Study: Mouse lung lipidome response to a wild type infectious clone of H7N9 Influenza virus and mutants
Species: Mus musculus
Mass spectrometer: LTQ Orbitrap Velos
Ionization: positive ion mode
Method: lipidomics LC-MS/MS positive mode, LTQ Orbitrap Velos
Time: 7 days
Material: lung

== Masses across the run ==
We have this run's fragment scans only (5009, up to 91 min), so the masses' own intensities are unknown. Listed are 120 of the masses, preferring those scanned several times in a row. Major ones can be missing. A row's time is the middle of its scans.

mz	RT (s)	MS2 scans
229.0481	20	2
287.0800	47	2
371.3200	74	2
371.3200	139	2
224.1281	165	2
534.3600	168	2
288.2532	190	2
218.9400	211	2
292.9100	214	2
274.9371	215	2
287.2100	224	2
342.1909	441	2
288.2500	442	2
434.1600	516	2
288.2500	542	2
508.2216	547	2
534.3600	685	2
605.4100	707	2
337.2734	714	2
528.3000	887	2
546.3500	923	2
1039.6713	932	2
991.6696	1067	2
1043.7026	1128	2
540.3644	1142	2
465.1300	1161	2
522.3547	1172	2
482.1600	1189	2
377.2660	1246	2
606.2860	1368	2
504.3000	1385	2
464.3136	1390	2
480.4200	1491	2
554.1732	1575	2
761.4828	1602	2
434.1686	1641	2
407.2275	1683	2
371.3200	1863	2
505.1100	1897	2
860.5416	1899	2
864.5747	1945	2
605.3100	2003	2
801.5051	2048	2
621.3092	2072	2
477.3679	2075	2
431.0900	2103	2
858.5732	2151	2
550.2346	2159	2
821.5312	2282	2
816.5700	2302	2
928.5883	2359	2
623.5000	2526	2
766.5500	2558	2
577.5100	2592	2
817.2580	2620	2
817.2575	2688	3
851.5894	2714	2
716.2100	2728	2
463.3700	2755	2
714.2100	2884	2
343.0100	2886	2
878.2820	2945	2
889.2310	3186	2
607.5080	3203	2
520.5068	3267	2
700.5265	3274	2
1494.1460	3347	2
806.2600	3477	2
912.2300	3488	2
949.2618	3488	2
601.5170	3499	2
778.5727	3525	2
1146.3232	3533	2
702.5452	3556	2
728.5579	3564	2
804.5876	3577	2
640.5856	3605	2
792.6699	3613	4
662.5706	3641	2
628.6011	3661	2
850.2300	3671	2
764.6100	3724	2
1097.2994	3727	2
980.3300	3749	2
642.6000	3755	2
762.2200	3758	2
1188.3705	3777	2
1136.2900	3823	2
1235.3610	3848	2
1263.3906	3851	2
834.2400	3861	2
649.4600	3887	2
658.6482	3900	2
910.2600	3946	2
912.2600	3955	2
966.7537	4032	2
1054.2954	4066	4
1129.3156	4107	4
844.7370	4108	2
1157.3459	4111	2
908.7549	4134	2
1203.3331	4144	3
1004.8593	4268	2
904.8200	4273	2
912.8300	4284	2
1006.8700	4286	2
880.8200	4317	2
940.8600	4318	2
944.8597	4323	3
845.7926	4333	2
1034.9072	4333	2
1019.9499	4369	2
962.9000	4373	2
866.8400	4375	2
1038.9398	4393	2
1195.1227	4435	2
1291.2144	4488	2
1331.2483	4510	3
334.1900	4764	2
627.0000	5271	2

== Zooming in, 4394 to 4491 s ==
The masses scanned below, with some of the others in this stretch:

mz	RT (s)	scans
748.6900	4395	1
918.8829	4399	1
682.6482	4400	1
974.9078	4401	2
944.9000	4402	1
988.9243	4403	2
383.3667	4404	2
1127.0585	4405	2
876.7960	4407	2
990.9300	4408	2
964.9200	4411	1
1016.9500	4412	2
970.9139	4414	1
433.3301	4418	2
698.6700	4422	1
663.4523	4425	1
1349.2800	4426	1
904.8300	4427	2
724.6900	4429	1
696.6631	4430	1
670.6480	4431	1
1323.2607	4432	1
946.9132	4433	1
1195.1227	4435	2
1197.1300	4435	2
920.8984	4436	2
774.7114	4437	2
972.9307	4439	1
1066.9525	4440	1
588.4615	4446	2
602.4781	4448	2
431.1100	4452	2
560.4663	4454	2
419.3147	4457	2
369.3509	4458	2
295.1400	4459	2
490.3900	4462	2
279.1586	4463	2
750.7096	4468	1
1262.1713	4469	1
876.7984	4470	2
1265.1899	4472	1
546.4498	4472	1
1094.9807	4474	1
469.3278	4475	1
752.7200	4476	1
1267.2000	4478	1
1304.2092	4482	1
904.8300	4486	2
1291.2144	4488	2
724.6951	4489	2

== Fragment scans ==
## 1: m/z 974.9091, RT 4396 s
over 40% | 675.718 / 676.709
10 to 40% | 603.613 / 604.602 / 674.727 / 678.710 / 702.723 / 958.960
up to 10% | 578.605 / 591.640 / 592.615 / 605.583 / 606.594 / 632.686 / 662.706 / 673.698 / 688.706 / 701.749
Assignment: Tentative composition C62H120NO6+. Likely class: Glycerolipids.
Assigned peaks:
604.602 = C40H78NO2+
678.710 = C45H92NO2+

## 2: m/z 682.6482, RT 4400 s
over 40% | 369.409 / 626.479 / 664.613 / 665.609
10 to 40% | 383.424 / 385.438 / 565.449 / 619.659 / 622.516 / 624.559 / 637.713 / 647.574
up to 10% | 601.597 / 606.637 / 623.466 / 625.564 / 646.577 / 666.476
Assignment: Tentative composition C46H84NO2+.

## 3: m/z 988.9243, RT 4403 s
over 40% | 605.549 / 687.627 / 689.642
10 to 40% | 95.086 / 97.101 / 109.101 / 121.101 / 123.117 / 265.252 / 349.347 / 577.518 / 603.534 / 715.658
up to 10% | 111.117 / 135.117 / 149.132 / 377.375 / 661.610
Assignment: Level 3: TG 60:2 | C63H118O6 | [M+NH4]+.
Assigned peaks:
95.086 = C7H11+
97.101 = C7H13+
109.101 = C8H13+
111.117 = C8H15+
121.101 = C9H13+
123.117 = C9H15+
135.117 = C10H15+
149.132 = C11H17+
265.252 = C18H33O+
349.347 = C24H45O+
577.518 = C37H69O4+
603.534 = C39H71O4+
605.549 = C39H73O4+
687.627 = C45H83O4+
689.642 = C45H85O4+
715.658 = C47H87O4+

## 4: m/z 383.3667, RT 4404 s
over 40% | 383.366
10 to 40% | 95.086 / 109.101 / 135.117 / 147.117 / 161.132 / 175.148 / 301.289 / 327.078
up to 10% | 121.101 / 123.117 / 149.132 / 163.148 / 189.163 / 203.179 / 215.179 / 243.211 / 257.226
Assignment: The ion is C28H47+.
Assigned peaks:
95.086 = C7H11+
109.101 = C8H13+
121.101 = C9H13+
123.117 = C9H15+
135.117 = C10H15+
147.117 = C11H15+
149.132 = C11H17+
161.132 = C12H17+
163.148 = C12H19+
175.148 = C13H19+
189.163 = C14H21+
203.179 = C15H23+
215.179 = C16H23+
243.211 = C18H27+
257.226 = C19H29+
301.289 = C22H37+
383.366 = precursor

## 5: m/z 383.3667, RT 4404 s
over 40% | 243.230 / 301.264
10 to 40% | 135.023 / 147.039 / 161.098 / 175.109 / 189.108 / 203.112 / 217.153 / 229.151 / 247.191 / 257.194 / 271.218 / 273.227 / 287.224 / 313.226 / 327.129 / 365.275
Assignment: The ion is C28H47+. This scan alone may not settle the call. Much of the strong signal is not assigned to this ion.

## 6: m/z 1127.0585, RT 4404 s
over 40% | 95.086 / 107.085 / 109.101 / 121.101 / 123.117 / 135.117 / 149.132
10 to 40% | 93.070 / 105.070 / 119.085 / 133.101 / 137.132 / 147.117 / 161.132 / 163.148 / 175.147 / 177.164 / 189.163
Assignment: Tentative composition C80H136NO+.
Structure candidates for C80H132O [M+NH4]+, most likely first:
Dolichol-16, CC(C)=CCCC(C)=CCCC(C)=CCCC(C)=CCCC(C)=CCCC(C)=CCCC(C)=CCCC(C)=CCCC(C)=CCCC(C)=CCCC(C)=CCCC(C)=CCCC(C)=CCCC(C)=CCCC(C)=CCCC(C)CCO: 0.29
other: 0.71
Assigned peaks:
93.070 = C7H9+
95.086 = C7H11+
105.070 = C8H9+
107.085 = C8H11+
109.101 = C8H13+
119.085 = C9H11+
121.101 = C9H13+
123.117 = C9H15+
133.101 = C10H13+
135.117 = C10H15+
137.132 = C10H17+
147.117 = C11H15+
149.132 = C11H17+
161.132 = C12H17+
163.148 = C12H19+
175.147 = C13H19+
177.164 = C13H21+
189.163 = C14H21+

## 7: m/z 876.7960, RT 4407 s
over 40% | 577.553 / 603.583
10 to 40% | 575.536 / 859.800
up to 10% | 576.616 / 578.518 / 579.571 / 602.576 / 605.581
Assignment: The ion is C55H106NO6+. This scan alone may not settle the call.
Assigned peaks:
577.553 = C38H73O3+
579.571 = C38H75O3+
859.800 = C55H105NO5+•

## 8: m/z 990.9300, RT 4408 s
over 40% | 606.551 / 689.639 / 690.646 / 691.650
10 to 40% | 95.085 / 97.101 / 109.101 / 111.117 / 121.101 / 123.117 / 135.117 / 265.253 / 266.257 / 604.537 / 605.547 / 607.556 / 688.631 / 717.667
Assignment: Low-mass fragments fit 135.117 C10H15+, 123.117 C9H15+, 121.101 C9H13+, 111.117 C8H15+, 109.101 C8H13+, 97.101 C7H13+, 95.085 C7H11+.

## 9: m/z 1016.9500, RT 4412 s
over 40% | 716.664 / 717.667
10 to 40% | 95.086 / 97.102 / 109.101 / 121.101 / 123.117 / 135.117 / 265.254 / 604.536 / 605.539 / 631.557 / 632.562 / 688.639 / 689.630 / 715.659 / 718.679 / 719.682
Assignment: Tentative composition C65H124NO6+. The selected precursor is its M+2 isotope peak.

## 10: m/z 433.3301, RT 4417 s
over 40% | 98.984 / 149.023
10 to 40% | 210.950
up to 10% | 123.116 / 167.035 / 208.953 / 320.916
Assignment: Tentative composition C27H45O4+.
Structure candidates for C27H44O4 [M+H]+, most likely first:
2-O-decyl 1-O-nonyl benzene-1,2-dicarboxylate, CCCCCCCCCCOC(=O)c1ccccc1C(=O)OCCCCCCCCC: 0.16
other: 0.84
Assigned peaks:
149.023 = C8H5O3+

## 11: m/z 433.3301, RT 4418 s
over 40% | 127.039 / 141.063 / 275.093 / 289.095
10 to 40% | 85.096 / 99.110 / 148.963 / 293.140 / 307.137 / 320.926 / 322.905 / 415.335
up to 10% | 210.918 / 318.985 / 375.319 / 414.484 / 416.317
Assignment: Tentative composition C27H45O4+. Much of the strong signal is not assigned to this ion.

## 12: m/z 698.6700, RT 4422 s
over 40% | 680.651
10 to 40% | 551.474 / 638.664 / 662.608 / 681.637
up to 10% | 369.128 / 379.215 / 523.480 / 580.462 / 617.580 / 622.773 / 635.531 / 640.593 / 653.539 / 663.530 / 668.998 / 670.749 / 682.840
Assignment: Reads as inorganic or metal-containing ion.

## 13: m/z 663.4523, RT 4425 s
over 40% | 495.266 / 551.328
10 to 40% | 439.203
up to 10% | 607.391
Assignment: Tris(2,4-di-tert-butylphenyl)phosphate, C42H63O4P, [M+H]+, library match (level 2). SMILES CC(C)(C)c1ccc(OP(=O)(Oc2ccc(C(C)(C)C)cc2C(C)(C)C)Oc2ccc(C(C)(C)C)cc2C(C)(C)C)c(C(C)(C)C)c1.
Assigned peaks:
439.203 = C26H32O4P+
495.266 = C30H40O4P+
551.328 = C34H48O4P+
607.391 = C38H56O4P+

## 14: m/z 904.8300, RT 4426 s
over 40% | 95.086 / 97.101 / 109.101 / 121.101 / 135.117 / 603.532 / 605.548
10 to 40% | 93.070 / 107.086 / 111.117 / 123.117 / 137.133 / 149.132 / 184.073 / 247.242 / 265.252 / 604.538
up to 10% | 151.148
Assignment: [M+NH4]+ of TG 54:2, C57H106O6 (rule-based lipid annotation). Sum composition; the individual chains are not resolved.
Assigned peaks:
93.070 = C7H9+
95.086 = C7H11+
97.101 = C7H13+
107.086 = C8H11+
109.101 = C8H13+
111.117 = C8H15+
121.101 = C9H13+
123.117 = C9H15+
135.117 = C10H15+
137.133 = C10H17+
149.132 = C11H17+
151.148 = C11H19+
247.242 = C18H31+
265.252 = C18H33O+
603.532 = C39H71O4+
605.548 = C39H73O4+

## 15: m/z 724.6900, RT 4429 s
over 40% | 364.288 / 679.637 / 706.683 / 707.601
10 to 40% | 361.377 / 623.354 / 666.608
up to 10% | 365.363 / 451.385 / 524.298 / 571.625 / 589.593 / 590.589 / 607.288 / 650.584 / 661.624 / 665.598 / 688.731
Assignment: Precursor loses H2O to 706.683. Formula candidates: C44H90N3O4+ 0.16.

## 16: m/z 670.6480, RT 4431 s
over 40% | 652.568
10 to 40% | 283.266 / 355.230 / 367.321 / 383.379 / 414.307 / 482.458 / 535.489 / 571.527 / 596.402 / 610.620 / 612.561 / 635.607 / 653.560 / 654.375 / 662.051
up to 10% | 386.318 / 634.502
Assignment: Tentative composition C45H84NO2+.

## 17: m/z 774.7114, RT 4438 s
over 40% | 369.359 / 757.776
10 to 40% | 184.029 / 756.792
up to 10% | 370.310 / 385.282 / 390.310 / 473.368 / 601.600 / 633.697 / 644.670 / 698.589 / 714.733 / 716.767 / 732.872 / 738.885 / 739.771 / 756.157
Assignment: Tentative composition C53H92NO2+.

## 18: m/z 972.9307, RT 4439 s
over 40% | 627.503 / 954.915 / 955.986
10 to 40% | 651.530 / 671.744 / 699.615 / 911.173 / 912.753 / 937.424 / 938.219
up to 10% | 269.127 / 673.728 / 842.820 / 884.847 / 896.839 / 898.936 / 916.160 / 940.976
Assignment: Tentative composition C63H122NO5+.

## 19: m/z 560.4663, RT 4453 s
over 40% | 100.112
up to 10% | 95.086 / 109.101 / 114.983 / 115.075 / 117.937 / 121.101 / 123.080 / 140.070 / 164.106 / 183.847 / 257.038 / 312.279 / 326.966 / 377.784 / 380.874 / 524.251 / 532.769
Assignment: The ion is C35H62NO4+.
Assigned peaks:
95.086 = C7H11+
100.112 = C6H14N+
109.101 = C8H13+
121.101 = C9H13+
123.080 = C8H11O+

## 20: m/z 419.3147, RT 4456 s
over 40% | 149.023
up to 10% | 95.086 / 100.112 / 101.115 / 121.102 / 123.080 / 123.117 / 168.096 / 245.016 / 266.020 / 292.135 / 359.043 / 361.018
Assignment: Likely formula C26H42O4 ([M+H]+, ion C26H43O4+).
Assigned peaks:
149.023 = C8H5O3+

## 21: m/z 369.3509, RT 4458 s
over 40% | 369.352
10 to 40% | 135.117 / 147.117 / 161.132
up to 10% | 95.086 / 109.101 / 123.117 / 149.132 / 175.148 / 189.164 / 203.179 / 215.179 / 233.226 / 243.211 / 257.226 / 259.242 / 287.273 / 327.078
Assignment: The ion is C27H45+.
Assigned peaks:
95.086 = C7H11+
109.101 = C8H13+
123.117 = C9H15+
135.117 = C10H15+
147.117 = C11H15+
149.132 = C11H17+
161.132 = C12H17+
175.148 = C13H19+
189.164 = C14H21+
203.179 = C15H23+
215.179 = C16H23+
233.226 = C17H29+
243.211 = C18H27+
257.226 = C19H29+
259.242 = C19H31+
287.273 = C21H35+
369.352 = precursor

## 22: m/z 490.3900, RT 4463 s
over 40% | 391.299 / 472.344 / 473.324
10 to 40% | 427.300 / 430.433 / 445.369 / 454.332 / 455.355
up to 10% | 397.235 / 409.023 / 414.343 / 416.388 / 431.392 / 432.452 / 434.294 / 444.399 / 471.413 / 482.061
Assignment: Tentative composition C30H52NO4+. This scan alone may not settle the call. Much of the strong signal is not assigned to this ion.

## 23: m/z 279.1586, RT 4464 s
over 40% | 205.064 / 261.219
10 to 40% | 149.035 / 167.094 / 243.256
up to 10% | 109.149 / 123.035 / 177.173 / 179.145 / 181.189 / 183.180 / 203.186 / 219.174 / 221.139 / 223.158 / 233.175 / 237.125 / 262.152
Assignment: The ion is C16H23O4+. This scan alone may not settle the call. Much of the strong signal is not assigned to this ion.

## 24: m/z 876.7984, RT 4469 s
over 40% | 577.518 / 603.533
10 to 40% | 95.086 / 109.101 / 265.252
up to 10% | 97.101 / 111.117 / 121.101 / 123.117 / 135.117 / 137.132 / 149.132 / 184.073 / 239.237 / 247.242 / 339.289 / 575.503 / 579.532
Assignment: Lipid: TG 52:2 (C55H102O6, [M+NH4]+).
Assigned peaks:
95.086 = C7H11+
97.101 = C7H13+
109.101 = C8H13+
111.117 = C8H15+
121.101 = C9H13+
123.117 = C9H15+
135.117 = C10H15+
149.132 = C11H17+
239.237 = C16H31O+
247.242 = C18H31+
265.252 = C18H33O+
575.503 = C37H67O4+
577.518 = C37H69O4+
603.533 = C39H71O4+

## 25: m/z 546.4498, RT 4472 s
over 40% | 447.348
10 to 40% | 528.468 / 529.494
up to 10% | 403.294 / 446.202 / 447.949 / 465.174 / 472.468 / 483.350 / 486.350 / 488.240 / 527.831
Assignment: Tentative composition C34H60NO4+.
Assigned peaks:
447.348 = C28H47O4+

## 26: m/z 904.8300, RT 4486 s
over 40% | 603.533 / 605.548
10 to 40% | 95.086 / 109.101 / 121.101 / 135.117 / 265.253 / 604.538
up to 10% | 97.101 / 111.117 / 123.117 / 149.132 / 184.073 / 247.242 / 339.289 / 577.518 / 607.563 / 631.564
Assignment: Lipid: TG 54:2 (C57H106O6, [M+NH4]+).
Assigned peaks:
95.086 = C7H11+
97.101 = C7H13+
109.101 = C8H13+
111.117 = C8H15+
121.101 = C9H13+
123.117 = C9H15+
135.117 = C10H15+
149.132 = C11H17+
247.242 = C18H31+
265.253 = C18H33O+
577.518 = C37H69O4+
603.533 = C39H71O4+
605.548 = C39H73O4+
631.564 = C41H75O4+

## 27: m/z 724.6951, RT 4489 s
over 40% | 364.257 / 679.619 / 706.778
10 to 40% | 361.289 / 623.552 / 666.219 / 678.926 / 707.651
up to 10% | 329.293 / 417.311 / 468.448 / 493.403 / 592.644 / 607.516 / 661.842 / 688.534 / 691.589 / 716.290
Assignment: Tentative composition C49H90NO2+.

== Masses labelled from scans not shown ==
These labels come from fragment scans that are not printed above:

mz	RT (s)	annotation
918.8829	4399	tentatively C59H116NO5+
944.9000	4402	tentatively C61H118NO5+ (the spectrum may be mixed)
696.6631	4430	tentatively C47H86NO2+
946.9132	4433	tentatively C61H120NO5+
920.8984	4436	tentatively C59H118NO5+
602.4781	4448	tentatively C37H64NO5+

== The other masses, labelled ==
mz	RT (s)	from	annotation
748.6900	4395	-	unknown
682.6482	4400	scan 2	tentatively C46H84NO2+
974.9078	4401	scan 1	tentatively C62H120NO6+
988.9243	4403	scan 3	TG 60:2, C63H118O6 [M+NH4]+
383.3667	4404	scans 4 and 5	C28H47+
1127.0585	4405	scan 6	tentatively C80H136NO+
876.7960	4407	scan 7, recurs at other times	probably C55H106NO6+ (perhaps background, or a peak's tail)
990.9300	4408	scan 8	unknown
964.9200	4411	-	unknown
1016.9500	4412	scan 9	perhaps an isotope peak of C65H124NO6+
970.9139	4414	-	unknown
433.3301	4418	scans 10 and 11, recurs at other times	tentatively C27H45O4+ (perhaps background, or a peak's tail)
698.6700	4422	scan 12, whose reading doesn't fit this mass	unknown
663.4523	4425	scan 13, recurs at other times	putatively Tris(2,4-di-tert-butylphenyl)phosphate, C42H63O4P [M+H]+, usually a lab contaminant (perhaps background, or a peak's tail)
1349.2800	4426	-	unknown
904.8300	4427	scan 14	TG 54:2, C57H106O6 [M+NH4]+
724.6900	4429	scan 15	unknown
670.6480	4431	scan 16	tentatively C45H84NO2+
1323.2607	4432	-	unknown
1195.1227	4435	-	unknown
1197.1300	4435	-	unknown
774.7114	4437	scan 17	tentatively C53H92NO2+
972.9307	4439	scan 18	tentatively C63H122NO5+
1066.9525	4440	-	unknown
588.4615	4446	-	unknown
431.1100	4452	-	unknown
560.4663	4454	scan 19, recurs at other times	C35H62NO4+ (perhaps background, or a peak's tail)
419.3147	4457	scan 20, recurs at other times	probably C26H42O4 [M+H]+ (perhaps background, or a peak's tail)
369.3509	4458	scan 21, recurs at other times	C27H45+ (perhaps background, or a peak's tail)
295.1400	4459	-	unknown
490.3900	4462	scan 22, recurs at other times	tentatively C30H52NO4+ (the spectrum may be mixed) (perhaps background, or a peak's tail)
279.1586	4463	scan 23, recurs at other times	probably C16H23O4+ (the spectrum may be mixed) (perhaps background, or a peak's tail)
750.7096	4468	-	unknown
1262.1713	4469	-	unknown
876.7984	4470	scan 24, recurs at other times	TG 52:2, C55H102O6 [M+NH4]+ (perhaps background, or a peak's tail)
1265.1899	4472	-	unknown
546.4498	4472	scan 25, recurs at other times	tentatively C34H60NO4+ (perhaps background, or a peak's tail)
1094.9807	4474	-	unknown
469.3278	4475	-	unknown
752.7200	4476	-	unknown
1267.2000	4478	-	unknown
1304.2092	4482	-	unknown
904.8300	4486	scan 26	TG 54:2, C57H106O6 [M+NH4]+
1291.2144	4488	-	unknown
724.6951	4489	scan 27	tentatively C49H90NO2+